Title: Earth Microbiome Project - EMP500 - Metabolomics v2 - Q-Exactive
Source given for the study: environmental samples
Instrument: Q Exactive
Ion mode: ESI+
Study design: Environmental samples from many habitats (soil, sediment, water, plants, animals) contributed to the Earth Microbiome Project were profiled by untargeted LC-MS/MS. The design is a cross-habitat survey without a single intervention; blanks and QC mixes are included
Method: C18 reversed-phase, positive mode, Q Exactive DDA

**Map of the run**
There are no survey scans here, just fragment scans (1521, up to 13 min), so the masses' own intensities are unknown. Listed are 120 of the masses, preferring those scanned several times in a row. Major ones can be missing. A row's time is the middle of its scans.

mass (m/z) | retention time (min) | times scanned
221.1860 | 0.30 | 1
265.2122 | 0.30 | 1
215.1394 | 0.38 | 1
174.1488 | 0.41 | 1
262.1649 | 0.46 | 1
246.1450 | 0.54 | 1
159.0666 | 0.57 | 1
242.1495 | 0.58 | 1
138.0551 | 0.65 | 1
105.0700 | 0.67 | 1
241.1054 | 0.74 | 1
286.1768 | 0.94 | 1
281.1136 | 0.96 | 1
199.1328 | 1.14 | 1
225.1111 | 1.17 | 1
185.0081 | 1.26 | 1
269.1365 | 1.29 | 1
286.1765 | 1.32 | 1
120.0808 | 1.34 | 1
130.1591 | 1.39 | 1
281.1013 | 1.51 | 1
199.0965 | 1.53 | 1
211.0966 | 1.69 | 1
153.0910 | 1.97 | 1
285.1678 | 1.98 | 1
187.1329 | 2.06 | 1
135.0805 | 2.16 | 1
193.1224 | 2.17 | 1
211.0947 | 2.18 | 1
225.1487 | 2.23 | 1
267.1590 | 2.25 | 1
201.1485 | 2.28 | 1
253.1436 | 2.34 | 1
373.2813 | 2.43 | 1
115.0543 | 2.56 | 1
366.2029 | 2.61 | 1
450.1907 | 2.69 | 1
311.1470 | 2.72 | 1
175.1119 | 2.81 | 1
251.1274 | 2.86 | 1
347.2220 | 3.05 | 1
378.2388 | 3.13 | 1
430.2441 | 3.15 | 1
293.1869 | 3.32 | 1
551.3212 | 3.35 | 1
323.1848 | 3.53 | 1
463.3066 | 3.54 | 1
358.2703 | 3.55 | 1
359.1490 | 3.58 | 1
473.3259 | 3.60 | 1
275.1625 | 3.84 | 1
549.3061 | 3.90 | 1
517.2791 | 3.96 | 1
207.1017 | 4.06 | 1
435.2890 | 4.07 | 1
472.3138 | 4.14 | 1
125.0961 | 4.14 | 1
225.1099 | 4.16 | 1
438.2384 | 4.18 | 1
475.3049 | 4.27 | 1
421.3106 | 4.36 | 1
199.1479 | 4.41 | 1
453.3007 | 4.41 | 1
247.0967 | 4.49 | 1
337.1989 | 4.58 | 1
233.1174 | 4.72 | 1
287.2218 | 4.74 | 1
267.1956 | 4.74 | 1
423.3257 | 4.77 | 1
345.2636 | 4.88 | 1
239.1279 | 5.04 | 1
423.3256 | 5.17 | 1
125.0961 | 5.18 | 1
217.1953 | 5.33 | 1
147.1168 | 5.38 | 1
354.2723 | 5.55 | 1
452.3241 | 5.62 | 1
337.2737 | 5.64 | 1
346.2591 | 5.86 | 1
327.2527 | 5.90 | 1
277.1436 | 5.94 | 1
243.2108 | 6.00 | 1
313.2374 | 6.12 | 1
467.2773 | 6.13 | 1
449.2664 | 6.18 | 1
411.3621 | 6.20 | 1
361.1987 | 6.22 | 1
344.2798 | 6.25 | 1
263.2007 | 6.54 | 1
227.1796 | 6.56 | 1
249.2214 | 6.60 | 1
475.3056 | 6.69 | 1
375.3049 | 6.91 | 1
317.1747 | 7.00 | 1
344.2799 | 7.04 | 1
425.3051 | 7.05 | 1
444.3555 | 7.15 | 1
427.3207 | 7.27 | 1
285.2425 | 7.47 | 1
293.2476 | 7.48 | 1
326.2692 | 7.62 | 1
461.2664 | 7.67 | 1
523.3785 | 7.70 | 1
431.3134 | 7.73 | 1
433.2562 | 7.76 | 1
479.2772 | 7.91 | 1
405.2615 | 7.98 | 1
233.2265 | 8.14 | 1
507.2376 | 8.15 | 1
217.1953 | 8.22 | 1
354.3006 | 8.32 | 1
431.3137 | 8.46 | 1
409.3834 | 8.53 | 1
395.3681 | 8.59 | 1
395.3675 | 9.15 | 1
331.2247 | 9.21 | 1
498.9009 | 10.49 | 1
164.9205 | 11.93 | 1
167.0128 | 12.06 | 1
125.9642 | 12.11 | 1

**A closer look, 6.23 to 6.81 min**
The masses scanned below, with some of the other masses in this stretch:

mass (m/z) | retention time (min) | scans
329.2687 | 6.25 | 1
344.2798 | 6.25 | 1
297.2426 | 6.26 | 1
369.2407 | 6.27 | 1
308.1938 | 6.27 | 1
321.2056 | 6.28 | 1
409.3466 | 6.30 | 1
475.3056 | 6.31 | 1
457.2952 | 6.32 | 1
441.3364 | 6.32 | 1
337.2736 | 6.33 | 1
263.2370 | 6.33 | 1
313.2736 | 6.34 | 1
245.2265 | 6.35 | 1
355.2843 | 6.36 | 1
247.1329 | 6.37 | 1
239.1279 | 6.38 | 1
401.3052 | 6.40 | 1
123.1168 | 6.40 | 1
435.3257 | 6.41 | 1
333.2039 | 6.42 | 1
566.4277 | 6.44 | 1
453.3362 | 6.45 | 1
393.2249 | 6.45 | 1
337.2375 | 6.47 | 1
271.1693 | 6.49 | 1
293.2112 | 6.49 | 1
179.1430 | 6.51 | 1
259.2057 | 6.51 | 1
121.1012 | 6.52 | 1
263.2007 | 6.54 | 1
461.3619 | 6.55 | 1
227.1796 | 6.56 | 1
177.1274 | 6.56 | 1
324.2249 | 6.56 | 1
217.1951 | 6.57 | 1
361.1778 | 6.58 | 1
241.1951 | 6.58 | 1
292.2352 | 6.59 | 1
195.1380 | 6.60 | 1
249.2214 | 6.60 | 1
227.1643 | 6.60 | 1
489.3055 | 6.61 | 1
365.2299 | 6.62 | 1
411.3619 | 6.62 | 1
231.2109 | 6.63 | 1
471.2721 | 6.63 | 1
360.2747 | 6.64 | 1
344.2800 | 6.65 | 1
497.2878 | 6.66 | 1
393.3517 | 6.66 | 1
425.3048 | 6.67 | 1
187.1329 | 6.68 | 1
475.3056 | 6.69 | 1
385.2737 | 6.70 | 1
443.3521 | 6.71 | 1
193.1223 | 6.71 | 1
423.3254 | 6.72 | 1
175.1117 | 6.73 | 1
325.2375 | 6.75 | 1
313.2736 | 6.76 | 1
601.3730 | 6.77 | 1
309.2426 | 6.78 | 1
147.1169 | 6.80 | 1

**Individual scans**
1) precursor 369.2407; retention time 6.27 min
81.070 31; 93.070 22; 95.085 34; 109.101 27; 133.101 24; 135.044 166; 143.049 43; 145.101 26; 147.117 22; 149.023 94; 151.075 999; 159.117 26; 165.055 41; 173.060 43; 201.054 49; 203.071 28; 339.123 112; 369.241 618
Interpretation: Ion formula probably C22H34NaO3+. This ion alone may not settle the call.
Assigned peaks:
369.241 C22H34NaO3+ precursor
173.060 C11H9O2+
165.055 C9H9O3+
151.075 C9H11O2+
149.023 C8H5O3+
143.049 C10H7O+
135.044 C8H7O2+

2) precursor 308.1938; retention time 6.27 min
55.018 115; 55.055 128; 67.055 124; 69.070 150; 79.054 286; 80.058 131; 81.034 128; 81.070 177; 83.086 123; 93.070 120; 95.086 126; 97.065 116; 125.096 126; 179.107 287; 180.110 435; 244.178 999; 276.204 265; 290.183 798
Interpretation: Composition C18H27O4+; not identified further. The selected precursor is its M+1 isotope peak.

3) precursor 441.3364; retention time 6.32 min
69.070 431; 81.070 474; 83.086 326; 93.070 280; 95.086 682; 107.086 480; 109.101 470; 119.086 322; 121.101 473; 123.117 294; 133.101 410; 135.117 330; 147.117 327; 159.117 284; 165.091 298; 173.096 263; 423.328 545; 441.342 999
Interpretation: Low-mass fragments fit 165.091 C10H13O2+, 123.117 C9H15+, 119.086 C9H11+, 109.101 C8H13+, 107.086 C8H11+, 95.086 C7H11+, 93.070 C7H9+, 83.086 C6H11+, 81.070 C6H9+, 69.070 C5H9+.

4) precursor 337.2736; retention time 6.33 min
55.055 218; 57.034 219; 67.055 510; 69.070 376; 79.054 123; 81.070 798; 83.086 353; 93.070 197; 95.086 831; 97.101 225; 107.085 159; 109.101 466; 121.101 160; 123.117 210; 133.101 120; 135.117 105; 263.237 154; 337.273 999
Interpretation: Likely the lipid MG 18:2 (C21H38O4, [M+H-H2O]+).
Assigned peaks:
337.273 C21H37O3+ precursor
263.237 C18H31O+
123.117 C9H15+
109.101 C8H13+
107.085 C8H11+
97.101 C7H13+
95.086 C7H11+
93.070 C7H9+
83.086 C6H11+
81.070 C6H9+
79.054 C6H7+
69.070 C5H9+
67.055 C5H7+
57.034 C3H5O+
55.055 C4H7+

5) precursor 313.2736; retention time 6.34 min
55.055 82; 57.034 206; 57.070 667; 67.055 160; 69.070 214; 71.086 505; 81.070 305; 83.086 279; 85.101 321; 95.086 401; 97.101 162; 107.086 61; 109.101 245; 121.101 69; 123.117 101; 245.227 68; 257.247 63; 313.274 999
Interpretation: Likely the lipid MG 16:0 (C19H38O4, [M+H-H2O]+).
Assigned peaks:
313.274 C19H37O3+ precursor
257.247 C16H33O2+
245.227 C18H29+
123.117 C9H15+
109.101 C8H13+
107.086 C8H11+
97.101 C7H13+
95.086 C7H11+
85.101 C6H13+
83.086 C6H11+
81.070 C6H9+
71.086 C5H11+
69.070 C5H9+
67.055 C5H7+
57.070 C4H9+
57.034 C3H5O+
55.055 C4H7+

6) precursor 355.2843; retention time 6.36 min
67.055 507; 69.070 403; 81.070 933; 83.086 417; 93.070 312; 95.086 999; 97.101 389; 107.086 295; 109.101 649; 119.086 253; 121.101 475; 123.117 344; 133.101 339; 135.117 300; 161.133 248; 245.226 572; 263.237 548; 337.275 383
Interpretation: Elutes with scan 4, and the two masses fit one molecule, C21H38O4, as [M+H-H2O]+ there and [M+H]+ here. That would make the ion C21H39O4+.
Assigned peaks:
337.275 C21H37O3+
263.237 C18H31O+
245.226 C18H29+
123.117 C9H15+
119.086 C9H11+
109.101 C8H13+
107.086 C8H11+
97.101 C7H13+
95.086 C7H11+
93.070 C7H9+
83.086 C6H11+
81.070 C6H9+
69.070 C5H9+
67.055 C5H7+

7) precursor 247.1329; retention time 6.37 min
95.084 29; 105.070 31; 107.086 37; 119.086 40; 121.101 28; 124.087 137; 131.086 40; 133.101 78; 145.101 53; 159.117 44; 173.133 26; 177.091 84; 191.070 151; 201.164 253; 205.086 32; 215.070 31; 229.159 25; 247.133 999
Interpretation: Ion formula probably C15H19O3+.
Assigned peaks:
247.133 C15H19O3+ precursor
205.086 C12H13O3+
191.070 C11H11O3+
177.091 C11H13O2+
119.086 C9H11+
107.086 C8H11+
105.070 C8H9+

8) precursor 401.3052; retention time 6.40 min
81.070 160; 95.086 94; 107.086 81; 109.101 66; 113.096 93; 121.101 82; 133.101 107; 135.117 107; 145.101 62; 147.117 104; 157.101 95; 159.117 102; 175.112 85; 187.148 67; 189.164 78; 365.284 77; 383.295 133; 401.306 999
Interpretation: Level 3: related to the [M+H]+ ion of 9-acetyl-17-hydroxy-10,14-dimethyl-20-oxahexacyclo[11.9.0.0<2,10>.0<4,9>.0<14, 19>.0<19,21>]docosane, CC(=O)C12CCCCC1CC1C3CC4OC45CC(O)CCC5(C)C3CCC12C, with +CH2 (+14.0157 Da). Formula C26H40O3, [M+H]+. Treat the relationship as a lead only.
Assigned peaks:
401.306 C26H41O3+ precursor
383.295 C26H39O2+
365.284 C26H37O+
189.164 C14H21+
187.148 C14H19+
175.112 C12H15O+
157.101 C12H13+
109.101 C8H13+
107.086 C8H11+
95.086 C7H11+
81.070 C6H9+

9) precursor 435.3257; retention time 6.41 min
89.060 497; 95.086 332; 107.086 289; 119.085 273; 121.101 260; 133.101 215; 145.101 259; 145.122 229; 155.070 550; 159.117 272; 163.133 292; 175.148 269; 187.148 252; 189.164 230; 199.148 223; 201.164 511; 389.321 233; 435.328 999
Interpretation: Composition C30H43O2+; not identified further. Class: Prenol lipids.
Assigned peaks:
435.328 C30H43O2+ precursor
389.321 C29H41+
201.164 C15H21+
199.148 C15H19+
189.164 C14H21+
187.148 C14H19+
175.148 C13H19+
145.122 C8H17O2+
119.085 C9H11+
107.086 C8H11+
95.086 C7H11+

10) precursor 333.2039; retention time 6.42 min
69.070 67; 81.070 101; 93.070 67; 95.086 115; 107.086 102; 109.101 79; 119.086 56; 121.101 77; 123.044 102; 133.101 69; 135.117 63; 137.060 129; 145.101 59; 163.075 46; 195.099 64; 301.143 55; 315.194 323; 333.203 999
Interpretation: Ion formula probably C18H30NaO4+. A better scan would help confirm this.
Assigned peaks:
333.203 C18H30NaO4+ precursor
315.194 C18H28NaO3+
195.099 C9H16NaO3+
163.075 C10H11O2+
137.060 C8H9O2+
123.044 C7H7O2+
119.086 C9H11+
109.101 C8H13+
107.086 C8H11+
95.086 C7H11+
93.070 C7H9+
81.070 C6H9+
69.070 C5H9+

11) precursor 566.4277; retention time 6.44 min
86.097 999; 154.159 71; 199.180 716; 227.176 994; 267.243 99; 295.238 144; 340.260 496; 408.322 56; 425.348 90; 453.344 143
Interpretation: Ion C30H56N5O5+, likely [M+H]+ of C30H55N5O5; structure open.
Assigned peaks:
453.344 C24H45N4O4+
425.348 C23H45N4O3+
408.322 C23H42N3O3+
340.260 C18H34N3O3+
295.238 C17H31N2O2+
267.243 C16H31N2O+
227.176 C12H23N2O2+
199.180 C11H23N2O+
154.159 C10H20N+
86.097 C5H12N+
Candidates for C30H55N5O5 [M+H]+, with the chance of each:
0.19 CC(C)CC1NC(=O)C(CC(C)C)NC(=O)C(CC(C)C)NC(=O)C(CC(C)C)NC(=O)C(CC(C)C)NC1=O
0.13 Viscumamide, CCC(C)C1NC(=O)C(CC(C)C)NC(=O)C(C(C)CC)NC(=O)C(CC(C)C)NC(=O)C(CC(C)C)NC1=O
0.07 Clavatustide C, CCC(C)C1NC(=O)C(CC(C)C)NC(=O)C(CC(C)C)NC(=O)C(CC(C)C)NC(=O)C(C(C)CC)NC1=O
0.07 Cyclo-(L-Ile-Leu-Leu-Leu-Leu), CCC(C)C1NC(=O)C(CC(C)C)NC(=O)C(CC(C)C)NC(=O)C(CC(C)C)NC(=O)C(CC(C)C)NC1=O
0.54 not listed

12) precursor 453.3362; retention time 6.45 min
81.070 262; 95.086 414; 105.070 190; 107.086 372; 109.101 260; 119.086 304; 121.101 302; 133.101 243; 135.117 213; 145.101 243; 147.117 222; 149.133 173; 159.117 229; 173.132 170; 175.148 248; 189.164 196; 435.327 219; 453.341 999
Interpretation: Tentative formulas, best first: C30H45O3+, score 0.97. Assuming C30H45O3+: fragment formulas: 189.164 C14H21+, 175.148 C13H19+, 149.133 C11H17+, 119.086 C9H11+, 109.101 C8H13+, 107.086 C8H11+, 105.070 C8H9+, 95.086 C7H11+, 81.070 C6H9+.

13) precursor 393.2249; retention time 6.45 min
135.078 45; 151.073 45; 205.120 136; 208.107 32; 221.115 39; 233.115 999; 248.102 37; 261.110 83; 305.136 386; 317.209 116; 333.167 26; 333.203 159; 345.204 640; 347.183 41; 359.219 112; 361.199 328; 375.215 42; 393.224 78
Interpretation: Ion C20H34NaO6+, likely [M+Na]+ of C20H34O6; structure open.
Assigned peaks:
393.224 C20H34NaO6+ precursor
375.215 C20H32NaO5+
361.199 C19H30NaO5+
347.183 C18H28NaO5+
345.204 C19H30NaO4+
333.203 C18H30NaO4+
317.209 C18H30NaO3+
305.136 C15H22NaO5+
261.110 C13H18NaO4+
233.115 C12H18NaO3+
205.120 C11H18NaO2+
151.073 C7H12NaO2+
135.078 C7H12NaO+

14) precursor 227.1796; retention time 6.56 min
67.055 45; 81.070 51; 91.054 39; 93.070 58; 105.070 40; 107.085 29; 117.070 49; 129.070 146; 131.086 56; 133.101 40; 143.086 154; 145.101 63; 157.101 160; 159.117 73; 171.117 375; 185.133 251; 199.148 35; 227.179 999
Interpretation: Composition C17H23+; not identified further.
Assigned peaks:
227.179 C17H23+ precursor
199.148 C15H19+
185.133 C14H17+
171.117 C13H15+
157.101 C12H13+
143.086 C11H11+
129.070 C10H9+
117.070 C9H9+
107.085 C8H11+
105.070 C8H9+
93.070 C7H9+
91.054 C7H7+
81.070 C6H9+
67.055 C5H7+

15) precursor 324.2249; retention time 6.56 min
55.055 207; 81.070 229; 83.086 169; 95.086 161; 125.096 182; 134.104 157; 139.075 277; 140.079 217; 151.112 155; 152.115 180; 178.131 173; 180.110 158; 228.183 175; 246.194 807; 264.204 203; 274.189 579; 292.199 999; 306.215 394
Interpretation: Composition C19H31O4+; not identified further. The selected precursor is its M+1 isotope peak.

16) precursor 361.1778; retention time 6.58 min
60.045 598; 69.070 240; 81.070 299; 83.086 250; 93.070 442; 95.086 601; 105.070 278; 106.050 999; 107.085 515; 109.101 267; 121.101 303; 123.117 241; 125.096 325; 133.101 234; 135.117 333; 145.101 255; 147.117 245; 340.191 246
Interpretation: Low-mass fragments fit 125.096 C8H13O+, 123.117 C9H15+, 109.101 C8H13+, 107.085 C8H11+, 106.050 C3H8NO3+, 105.070 C8H9+, 95.086 C7H11+, 93.070 C7H9+, 83.086 C6H11+, 81.070 C6H9+, 69.070 C5H9+, 60.045 C2H6NO+.

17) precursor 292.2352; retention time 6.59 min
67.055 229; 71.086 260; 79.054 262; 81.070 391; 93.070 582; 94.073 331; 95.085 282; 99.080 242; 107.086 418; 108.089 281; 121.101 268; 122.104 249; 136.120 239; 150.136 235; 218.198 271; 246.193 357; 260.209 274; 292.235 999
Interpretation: Composition C19H31O2+; not identified further. The selected precursor is its M+1 isotope peak.

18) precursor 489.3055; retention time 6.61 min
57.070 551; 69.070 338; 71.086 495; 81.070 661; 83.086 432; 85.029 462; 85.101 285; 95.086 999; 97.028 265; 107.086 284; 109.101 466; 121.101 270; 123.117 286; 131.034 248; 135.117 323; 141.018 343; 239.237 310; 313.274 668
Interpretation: Mass differences fit C6H8O6 to 313.274. Tentative formulas, best first: C25H45O9+, score 0.66. The first would be C25H44O9 as [M+H]+. Assuming C25H45O9+: fragments: 313.274 C19H37O3+, 239.237 C16H31O+, 141.018 C6H5O4+, 131.034 C5H7O4+, 123.117 C9H15+, 109.101 C8H13+, 107.086 C8H11+, 97.028 C5H5O2+, 95.086 C7H11+, 85.101 C6H13+, 85.029 C4H5O2+, 83.086 C6H11+, 81.070 C6H9+, 71.086 C5H11+, 69.070 C5H9+, 57.070 C4H9+.

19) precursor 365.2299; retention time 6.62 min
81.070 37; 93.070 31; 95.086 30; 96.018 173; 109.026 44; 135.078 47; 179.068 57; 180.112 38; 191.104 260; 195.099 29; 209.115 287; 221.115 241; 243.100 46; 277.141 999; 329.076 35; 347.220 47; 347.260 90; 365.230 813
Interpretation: Ion C19H34NaO5+, likely [M+Na]+ of C19H34O5; structure open. A better scan would help confirm this.
Assigned peaks:
365.230 C19H34NaO5+ precursor
347.220 C19H32NaO4+
277.141 C14H22NaO4+
221.115 C11H18NaO3+
209.115 C10H18NaO3+
191.104 C10H16NaO2+
179.068 C8H12NaO3+
135.078 C7H12NaO+
109.026 C4H6NaO2+

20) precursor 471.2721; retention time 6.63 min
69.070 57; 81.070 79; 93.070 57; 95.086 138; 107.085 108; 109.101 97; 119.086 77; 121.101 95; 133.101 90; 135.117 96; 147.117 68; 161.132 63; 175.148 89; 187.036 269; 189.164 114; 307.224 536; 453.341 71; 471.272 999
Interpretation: Ion C26H40NaO6+, likely [M+Na]+ of C26H40O6; structure open.
Assigned peaks:
471.272 C26H40NaO6+ precursor
307.224 C17H32NaO3+
189.164 C14H21+
187.036 C9H8NaO3+
175.148 C13H19+
119.086 C9H11+
109.101 C8H13+
107.085 C8H11+
95.086 C7H11+
93.070 C7H9+
81.070 C6H9+
69.070 C5H9+

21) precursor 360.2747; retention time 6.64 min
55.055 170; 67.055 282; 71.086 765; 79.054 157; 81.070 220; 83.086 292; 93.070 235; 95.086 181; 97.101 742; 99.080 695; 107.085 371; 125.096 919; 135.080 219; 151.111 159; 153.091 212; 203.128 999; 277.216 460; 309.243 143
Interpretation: Elutes with scan 19, and the two masses fit one molecule, C19H34O5, as [M+Na]+ there and [M+NH4]+ here. So this ion is probably C19H38NO5+.
Assigned peaks:
277.216 C18H29O2+
203.128 C10H19O4+
153.091 C9H13O2+
151.111 C10H15O+
135.080 C9H11O+
125.096 C8H13O+
107.085 C8H11+
99.080 C6H11O+
97.101 C7H13+
95.086 C7H11+
93.070 C7H9+
83.086 C6H11+
81.070 C6H9+
79.054 C6H7+
71.086 C5H11+
67.055 C5H7+
55.055 C4H7+
Candidates for C19H34O5 [M+NH4]+, with the chance of each:
0.08 10-nonanoyloxy-10-oxodecanoic acid, CCCCCCCCC(=O)OC(=O)CCCCCCCCC(=O)O
0.04 9-decanoyloxy-9-oxononanoic acid, CCCCCCCCCC(=O)OC(=O)CCCCCCCC(=O)O
0.88 not listed

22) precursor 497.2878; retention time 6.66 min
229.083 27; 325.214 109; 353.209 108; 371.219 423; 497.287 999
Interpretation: Ion C28H42NaO6+, likely [M+Na]+ of C28H42O6; structure open. Class: Prenol lipids.
Assigned peaks:
497.287 C28H42NaO6+ precursor
371.219 C21H32NaO4+
353.209 C21H30NaO3+
325.214 C20H30NaO2+
229.083 C12H14NaO3+

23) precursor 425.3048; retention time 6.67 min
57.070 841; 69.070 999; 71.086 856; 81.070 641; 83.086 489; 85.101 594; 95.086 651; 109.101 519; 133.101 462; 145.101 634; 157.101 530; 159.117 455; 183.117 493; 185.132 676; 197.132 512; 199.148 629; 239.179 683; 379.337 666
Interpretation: Ion formula probably C28H41O3+.
Assigned peaks:
239.179 C18H23+
199.148 C15H19+
197.132 C15H17+
185.132 C14H17+
183.117 C14H15+
157.101 C12H13+
109.101 C8H13+
95.086 C7H11+
85.101 C6H13+
83.086 C6H11+
81.070 C6H9+
71.086 C5H11+
69.070 C5H9+
57.070 C4H9+

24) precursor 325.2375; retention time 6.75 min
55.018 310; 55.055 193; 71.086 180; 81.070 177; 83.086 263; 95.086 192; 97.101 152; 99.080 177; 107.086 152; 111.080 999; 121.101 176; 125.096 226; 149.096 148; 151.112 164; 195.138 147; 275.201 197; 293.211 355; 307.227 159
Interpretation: A weak lead: FA 18:3;O2 methyl ester, C19H32O4, [M+H]+.
Assigned peaks:
307.227 C19H31O3+
293.211 C18H29O3+
275.201 C18H27O2+
195.138 C12H19O2+
151.112 C10H15O+
149.096 C10H13O+
125.096 C8H13O+
111.080 C7H11O+
107.086 C8H11+
99.080 C6H11O+
97.101 C7H13+
95.086 C7H11+
83.086 C6H11+
81.070 C6H9+
71.086 C5H11+
55.055 C4H7+
55.018 C3H3O+

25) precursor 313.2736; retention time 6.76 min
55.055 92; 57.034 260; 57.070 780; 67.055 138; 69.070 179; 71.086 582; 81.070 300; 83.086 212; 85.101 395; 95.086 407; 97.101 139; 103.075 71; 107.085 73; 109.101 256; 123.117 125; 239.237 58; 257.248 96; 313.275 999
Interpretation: Likely the lipid MG 16:0 (C19H38O4, [M+H-H2O]+).
Assigned peaks:
313.275 C19H37O3+ precursor
257.248 C16H33O2+
239.237 C16H31O+
123.117 C9H15+
109.101 C8H13+
107.085 C8H11+
103.075 C5H11O2+
97.101 C7H13+
95.086 C7H11+
85.101 C6H13+
83.086 C6H11+
81.070 C6H9+
71.086 C5H11+
69.070 C5H9+
67.055 C5H7+
57.070 C4H9+
57.034 C3H5O+
55.055 C4H7+

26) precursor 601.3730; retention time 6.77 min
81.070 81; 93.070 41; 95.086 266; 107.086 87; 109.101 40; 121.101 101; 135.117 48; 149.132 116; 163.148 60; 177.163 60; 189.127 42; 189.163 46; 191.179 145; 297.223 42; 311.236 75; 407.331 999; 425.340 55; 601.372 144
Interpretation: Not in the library, but it fragments like Monoglucuronylglycyrrhetinic acid (CC1(C(=O)O)CCC2(C)CCC3(C)C(=CC(=O)C4C5(C)CCC(OC6OC(C(=O)O)C(O)C(O)C6O)C(C)(C)C5CCC43C)C2C1) offset by -46.0055 = -CH2O2. Ion C35H53O8+, neutral C35H52O8. The link is tentative.
Assigned peaks:
601.372 C35H53O8+ precursor
407.331 C29H43O+
311.236 C22H31O+
189.163 C14H21+
177.163 C13H21+
163.148 C12H19+
149.132 C11H17+
109.101 C8H13+
107.086 C8H11+
95.086 C7H11+
93.070 C7H9+
81.070 C6H9+

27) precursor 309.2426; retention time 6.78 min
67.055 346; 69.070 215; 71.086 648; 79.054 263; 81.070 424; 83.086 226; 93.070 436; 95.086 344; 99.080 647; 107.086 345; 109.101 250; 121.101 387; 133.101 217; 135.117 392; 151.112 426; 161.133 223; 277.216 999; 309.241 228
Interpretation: A weak lead: FA 18:3;O methyl ester, C19H32O3, [M+H]+.
Assigned peaks:
309.241 C19H33O3+ precursor
277.216 C18H29O2+
151.112 C10H15O+
109.101 C8H13+
107.086 C8H11+
99.080 C6H11O+
95.086 C7H11+
93.070 C7H9+
83.086 C6H11+
81.070 C6H9+
79.054 C6H7+
71.086 C5H11+
69.070 C5H9+
67.055 C5H7+

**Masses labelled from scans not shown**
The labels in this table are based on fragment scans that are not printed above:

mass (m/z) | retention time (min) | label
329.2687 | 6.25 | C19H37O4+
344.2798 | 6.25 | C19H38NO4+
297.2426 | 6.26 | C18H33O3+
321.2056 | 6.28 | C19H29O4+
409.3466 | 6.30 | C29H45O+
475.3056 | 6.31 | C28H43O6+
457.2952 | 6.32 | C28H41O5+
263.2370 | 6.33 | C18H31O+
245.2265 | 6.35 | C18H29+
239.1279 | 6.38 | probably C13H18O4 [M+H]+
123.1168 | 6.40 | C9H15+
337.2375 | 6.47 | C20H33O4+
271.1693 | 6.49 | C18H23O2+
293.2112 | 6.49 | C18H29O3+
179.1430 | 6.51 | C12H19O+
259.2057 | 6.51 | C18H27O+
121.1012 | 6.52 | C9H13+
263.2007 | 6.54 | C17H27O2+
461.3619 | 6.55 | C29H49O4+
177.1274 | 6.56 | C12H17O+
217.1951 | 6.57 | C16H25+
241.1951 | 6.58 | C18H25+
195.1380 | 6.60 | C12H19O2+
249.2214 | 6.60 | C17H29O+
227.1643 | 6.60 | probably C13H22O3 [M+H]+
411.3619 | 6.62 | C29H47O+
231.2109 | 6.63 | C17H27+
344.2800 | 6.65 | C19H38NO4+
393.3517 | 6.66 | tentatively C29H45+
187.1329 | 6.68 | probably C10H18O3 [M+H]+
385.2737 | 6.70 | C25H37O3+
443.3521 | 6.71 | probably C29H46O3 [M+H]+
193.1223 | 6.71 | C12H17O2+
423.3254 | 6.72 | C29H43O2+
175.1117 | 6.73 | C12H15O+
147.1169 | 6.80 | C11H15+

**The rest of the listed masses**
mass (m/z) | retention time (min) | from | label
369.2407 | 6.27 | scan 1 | tentatively C22H34NaO3+
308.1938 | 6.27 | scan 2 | perhaps an isotope peak of C18H27O4+
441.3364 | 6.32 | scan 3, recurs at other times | no label (perhaps background, or a peak's tail)
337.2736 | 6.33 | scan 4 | likely MG 18:2, C21H38O4 [M+H-H2O]+
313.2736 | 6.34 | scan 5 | likely MG 16:0, C19H38O4 [M+H-H2O]+
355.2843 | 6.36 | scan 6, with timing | probably [M+H]+ of the molecule that gives 337.2736 (likely MG 18:2)
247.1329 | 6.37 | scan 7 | tentatively C15H19O3+
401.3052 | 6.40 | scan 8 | probably C26H40O3 [M+H]+
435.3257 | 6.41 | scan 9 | C30H43O2+
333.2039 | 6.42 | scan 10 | tentatively C18H30NaO4+
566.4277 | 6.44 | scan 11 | probably C30H55N5O5 [M+H]+
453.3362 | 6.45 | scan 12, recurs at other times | no label (perhaps background, or a peak's tail)
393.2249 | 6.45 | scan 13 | probably C20H34O6 [M+Na]+
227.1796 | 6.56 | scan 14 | C17H23+
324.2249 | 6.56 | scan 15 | perhaps an isotope peak of C19H31O4+
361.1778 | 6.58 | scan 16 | no label
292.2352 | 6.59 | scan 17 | perhaps an isotope peak of C19H31O2+
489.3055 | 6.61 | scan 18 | no label
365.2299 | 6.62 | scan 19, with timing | probably [M+Na]+ of the molecule that gives 360.2747 (C19H34O5)
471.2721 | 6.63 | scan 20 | probably C26H40O6 [M+Na]+
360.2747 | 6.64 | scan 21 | probably C19H34O5 [M+NH4]+
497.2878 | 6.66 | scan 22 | probably C28H42O6 [M+Na]+
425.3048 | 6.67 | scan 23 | tentatively C28H41O3+
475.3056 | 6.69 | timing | probably [M+H]+ of the molecule that gives 497.2878 (C28H42O6)
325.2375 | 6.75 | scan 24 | tentatively FA 18:3;O2 methyl ester, C19H32O4 [M+H]+
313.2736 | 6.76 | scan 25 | likely MG 16:0, C19H38O4 [M+H-H2O]+
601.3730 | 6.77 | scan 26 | C35H53O8+
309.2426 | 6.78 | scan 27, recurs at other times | tentatively FA 18:3;O methyl ester, C19H32O3 [M+H]+ (perhaps background, or a peak's tail)

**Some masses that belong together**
- At 6.33 min, 2 masses probably come from one molecule, likely MG 18:2 (C21H38O4): 337.2736 [M+H-H2O]+ and 355.2843 [M+H]+.
- At 6.64 min, 2 masses probably come from one molecule, C19H34O5: 360.2747 [M+NH4]+ and 365.2299 [M+Na]+.
- At 6.66 min, 2 masses probably come from one molecule, C28H42O6: 497.2878 [M+Na]+ and 475.3056 [M+H]+.